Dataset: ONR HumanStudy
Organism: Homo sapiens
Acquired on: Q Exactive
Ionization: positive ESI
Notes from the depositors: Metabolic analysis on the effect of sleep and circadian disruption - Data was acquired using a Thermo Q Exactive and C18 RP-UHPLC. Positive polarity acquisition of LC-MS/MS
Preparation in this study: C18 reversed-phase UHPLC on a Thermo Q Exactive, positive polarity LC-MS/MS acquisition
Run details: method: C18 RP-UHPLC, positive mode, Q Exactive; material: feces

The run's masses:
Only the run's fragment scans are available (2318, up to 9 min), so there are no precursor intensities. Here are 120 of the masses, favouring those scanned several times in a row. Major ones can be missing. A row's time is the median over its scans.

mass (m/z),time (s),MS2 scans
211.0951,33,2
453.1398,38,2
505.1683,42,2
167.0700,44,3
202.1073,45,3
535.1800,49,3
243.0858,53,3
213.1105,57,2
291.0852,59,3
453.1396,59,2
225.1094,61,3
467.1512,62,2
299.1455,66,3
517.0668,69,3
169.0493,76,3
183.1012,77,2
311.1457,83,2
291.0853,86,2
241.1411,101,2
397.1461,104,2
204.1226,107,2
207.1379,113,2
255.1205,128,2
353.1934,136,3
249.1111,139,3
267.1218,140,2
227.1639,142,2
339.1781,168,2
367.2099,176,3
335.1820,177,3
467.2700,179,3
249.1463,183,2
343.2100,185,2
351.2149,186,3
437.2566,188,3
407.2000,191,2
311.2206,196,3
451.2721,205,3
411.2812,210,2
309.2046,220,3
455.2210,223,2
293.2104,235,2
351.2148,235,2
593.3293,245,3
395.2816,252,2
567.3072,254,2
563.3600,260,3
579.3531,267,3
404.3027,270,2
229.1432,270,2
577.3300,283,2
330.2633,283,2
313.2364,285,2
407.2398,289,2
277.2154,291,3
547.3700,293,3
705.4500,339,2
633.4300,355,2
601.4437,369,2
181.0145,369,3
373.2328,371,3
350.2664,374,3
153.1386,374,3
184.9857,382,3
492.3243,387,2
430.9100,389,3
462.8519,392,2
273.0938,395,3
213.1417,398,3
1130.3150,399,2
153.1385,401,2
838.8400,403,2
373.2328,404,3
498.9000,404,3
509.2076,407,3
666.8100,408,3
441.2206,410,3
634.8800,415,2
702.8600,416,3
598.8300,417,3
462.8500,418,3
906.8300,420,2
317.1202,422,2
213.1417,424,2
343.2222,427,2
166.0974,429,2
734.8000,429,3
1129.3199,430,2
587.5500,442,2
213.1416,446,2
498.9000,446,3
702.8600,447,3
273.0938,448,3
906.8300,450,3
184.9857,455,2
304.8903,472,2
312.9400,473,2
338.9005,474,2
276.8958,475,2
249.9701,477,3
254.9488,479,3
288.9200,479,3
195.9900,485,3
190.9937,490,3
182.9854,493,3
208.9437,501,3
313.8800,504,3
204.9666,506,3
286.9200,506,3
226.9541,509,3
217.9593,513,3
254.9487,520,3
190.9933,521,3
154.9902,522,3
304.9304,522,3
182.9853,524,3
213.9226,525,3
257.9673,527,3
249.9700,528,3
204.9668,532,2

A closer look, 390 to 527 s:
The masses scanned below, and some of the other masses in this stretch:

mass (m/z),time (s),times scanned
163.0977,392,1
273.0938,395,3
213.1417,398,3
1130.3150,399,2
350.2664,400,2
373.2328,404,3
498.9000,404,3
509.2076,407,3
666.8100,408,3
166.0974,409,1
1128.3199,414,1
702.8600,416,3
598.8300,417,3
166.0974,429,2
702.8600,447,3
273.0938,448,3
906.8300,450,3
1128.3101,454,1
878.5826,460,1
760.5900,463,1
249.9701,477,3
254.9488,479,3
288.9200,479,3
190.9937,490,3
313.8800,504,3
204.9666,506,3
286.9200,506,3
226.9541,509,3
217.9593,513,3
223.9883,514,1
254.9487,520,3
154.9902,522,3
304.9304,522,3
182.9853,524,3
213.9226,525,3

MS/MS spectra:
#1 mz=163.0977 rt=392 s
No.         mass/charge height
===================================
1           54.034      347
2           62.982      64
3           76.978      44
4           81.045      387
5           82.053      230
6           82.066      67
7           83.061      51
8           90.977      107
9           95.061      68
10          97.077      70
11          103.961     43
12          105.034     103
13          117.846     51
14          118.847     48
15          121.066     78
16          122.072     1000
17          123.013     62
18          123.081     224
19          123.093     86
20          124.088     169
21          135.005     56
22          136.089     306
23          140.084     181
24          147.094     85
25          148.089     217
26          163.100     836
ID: Formula candidates: C8H11N4+ 0.21. Small ions: 97.077 C5H9N2+, 95.061 C5H7N2+, 83.061 C4H7N2+, 82.066 C5H8N+, 81.045 C4H5N2+, 54.034 C3H4N+.

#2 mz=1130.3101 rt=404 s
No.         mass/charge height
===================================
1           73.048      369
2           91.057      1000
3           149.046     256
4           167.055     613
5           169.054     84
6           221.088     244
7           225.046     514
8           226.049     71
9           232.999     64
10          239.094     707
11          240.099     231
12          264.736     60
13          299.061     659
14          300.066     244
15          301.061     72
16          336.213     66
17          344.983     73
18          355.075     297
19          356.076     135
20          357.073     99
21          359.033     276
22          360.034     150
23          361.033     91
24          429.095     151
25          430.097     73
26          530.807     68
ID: Reads as siloxane background ion.

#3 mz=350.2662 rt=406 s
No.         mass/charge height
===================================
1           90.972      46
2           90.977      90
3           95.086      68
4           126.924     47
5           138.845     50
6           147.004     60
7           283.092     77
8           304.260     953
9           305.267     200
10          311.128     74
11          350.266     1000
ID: The ion is C19H37NNaO3+. Another ion of the same compound would help confirm this.
Peaks:
95.086 C7H11+
304.260 C18H35NNaO+ loss of CH2O2
350.266 C19H37NNaO3+ (precursor)

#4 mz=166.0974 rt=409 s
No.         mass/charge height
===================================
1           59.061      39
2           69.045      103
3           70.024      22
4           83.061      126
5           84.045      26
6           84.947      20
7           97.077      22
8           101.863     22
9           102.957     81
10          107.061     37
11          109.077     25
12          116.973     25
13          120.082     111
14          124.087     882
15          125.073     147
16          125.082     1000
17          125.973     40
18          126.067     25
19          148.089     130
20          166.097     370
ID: Ion C8H12N3O+, likely [M+H]+ of C8H11N3O; structure open.
Candidates for C8H11N3O [M+H]+, with the chance of each:
N-(2,5-dimethylpyrimidin-4-yl)acetamide, CC(=O)Nc1nc(C)ncc1C (in silico) 0.09
CC(=O)Nc1cnc(C)nc1C (in silico) 0.04
CC(=O)Nc1nc(C)cnc1C (in silico) 0.04
something else 0.83
Peaks:
69.045 C3H5N2+ loss of C5H7NO
83.061 C4H7N2+ loss of C4H5NO
124.087 C6H10N3+ loss of C2H2O
166.097 C8H12N3O+ (precursor)

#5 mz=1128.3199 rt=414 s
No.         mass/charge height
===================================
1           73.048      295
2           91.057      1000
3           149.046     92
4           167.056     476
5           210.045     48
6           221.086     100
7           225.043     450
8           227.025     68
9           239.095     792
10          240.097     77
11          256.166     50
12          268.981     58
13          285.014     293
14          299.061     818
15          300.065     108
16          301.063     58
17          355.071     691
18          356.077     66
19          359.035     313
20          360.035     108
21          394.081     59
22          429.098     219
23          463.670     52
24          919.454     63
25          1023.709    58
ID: Reads as siloxane background ion.

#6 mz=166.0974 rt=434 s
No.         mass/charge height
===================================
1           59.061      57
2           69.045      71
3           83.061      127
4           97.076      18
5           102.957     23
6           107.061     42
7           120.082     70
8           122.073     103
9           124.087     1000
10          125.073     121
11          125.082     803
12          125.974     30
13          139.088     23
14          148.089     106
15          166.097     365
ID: Ion C8H12N3O+, likely [M+H]+ of C8H11N3O; structure open.
Candidates for C8H11N3O [M+H]+, with the chance of each:
N-(2,5-dimethylpyrimidin-4-yl)acetamide, CC(=O)Nc1nc(C)ncc1C (in silico) 0.09
CC(=O)Nc1cnc(C)nc1C (in silico) 0.04
CC(=O)Nc1nc(C)cnc1C (in silico) 0.04
something else 0.83
Peaks:
59.061 C2H7N2+ loss of C6H5NO
69.045 C3H5N2+ loss of C5H7NO
83.061 C4H7N2+ loss of C4H5NO
107.061 C6H7N2+ loss of C2H5NO
124.087 C6H10N3+ loss of C2H2O
166.097 C8H12N3O+ (precursor)

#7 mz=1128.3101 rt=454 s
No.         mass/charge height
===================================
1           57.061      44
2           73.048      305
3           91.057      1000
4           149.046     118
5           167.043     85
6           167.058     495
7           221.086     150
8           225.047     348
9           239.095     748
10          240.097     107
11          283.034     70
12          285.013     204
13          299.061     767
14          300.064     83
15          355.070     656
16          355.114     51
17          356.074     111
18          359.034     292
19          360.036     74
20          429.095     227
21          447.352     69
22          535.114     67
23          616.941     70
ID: Reads as siloxane background ion.

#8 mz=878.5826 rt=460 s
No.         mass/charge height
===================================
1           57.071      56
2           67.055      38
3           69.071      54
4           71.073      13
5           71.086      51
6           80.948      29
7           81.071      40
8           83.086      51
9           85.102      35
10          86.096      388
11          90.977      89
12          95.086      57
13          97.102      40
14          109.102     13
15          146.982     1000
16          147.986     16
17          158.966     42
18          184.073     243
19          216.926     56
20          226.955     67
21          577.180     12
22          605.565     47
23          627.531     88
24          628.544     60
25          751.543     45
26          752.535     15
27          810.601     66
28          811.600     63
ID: Ion formula probably C47H86NNaO10P+. Another ion of the same compound would help confirm this.
Peaks:
57.071 C4H9+
69.071 C5H9+
71.086 C5H11+
81.071 C6H9+
83.086 C6H11+
86.096 C5H12N+
95.086 C7H11+
146.982 C2H5NaO4P+
226.955 C2H5NaO9P+

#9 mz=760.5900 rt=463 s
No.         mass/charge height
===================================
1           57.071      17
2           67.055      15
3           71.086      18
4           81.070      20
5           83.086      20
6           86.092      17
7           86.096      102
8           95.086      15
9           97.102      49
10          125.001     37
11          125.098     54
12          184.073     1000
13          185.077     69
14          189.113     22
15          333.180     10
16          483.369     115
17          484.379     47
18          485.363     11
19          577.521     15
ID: Ion C42H83NO8P+, likely [M+H]+ of C42H82NO8P; structure open. Class: Glycerophospholipids.
Peaks:
86.096 C5H12N+
97.102 C7H13+
184.073 C5H15NO4P+
484.379 C24H55NO6P+

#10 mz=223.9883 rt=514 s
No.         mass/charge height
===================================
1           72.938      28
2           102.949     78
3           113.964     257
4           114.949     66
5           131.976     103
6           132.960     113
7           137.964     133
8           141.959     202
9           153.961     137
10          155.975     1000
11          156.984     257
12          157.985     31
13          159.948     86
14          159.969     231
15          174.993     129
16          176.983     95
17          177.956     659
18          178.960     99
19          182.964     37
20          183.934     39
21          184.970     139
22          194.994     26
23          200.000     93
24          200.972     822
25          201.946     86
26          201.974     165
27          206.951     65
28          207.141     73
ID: Reads as inorganic or metal-containing ion.

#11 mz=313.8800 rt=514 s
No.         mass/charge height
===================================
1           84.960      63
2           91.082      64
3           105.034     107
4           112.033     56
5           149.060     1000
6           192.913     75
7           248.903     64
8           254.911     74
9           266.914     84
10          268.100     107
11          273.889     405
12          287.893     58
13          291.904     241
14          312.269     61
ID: Reads as inorganic or metal-containing ion. This scan alone may not settle the call.

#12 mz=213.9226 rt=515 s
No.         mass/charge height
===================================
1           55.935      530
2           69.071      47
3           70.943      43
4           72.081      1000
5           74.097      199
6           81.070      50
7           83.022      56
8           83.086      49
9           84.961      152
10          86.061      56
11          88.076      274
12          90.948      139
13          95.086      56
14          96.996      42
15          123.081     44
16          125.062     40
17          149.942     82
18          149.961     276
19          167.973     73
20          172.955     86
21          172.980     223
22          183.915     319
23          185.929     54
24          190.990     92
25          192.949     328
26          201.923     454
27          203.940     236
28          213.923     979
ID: Reads as inorganic or metal-containing ion.

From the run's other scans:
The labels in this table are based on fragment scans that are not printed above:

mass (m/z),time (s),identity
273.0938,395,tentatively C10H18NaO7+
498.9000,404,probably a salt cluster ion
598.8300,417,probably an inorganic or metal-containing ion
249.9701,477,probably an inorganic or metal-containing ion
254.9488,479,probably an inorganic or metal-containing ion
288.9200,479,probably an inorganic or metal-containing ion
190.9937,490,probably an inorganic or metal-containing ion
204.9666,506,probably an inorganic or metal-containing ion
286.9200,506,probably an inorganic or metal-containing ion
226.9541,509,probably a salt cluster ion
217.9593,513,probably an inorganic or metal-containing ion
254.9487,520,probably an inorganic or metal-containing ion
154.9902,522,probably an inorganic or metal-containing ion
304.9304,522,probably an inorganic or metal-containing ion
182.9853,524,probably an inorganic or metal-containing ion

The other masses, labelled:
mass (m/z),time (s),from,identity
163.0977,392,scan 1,unassigned
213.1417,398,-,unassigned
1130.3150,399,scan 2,probably a siloxane background ion
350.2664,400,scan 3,probably C19H37NNaO3+
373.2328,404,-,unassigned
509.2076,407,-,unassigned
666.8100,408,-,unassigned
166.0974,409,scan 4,probably C8H11N3O [M+H]+
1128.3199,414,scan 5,probably a siloxane background ion
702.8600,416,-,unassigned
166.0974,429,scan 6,probably C8H11N3O [M+H]+
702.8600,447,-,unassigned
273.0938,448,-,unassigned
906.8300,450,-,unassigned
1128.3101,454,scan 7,probably a siloxane background ion
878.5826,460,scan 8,tentatively C47H86NNaO10P+
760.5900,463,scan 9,probably C42H82NO8P [M+H]+
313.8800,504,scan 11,probably an inorganic or metal-containing ion
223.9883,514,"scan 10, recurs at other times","probably an inorganic or metal-containing ion (perhaps background, or a peak's tail)"
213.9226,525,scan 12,probably an inorganic or metal-containing ion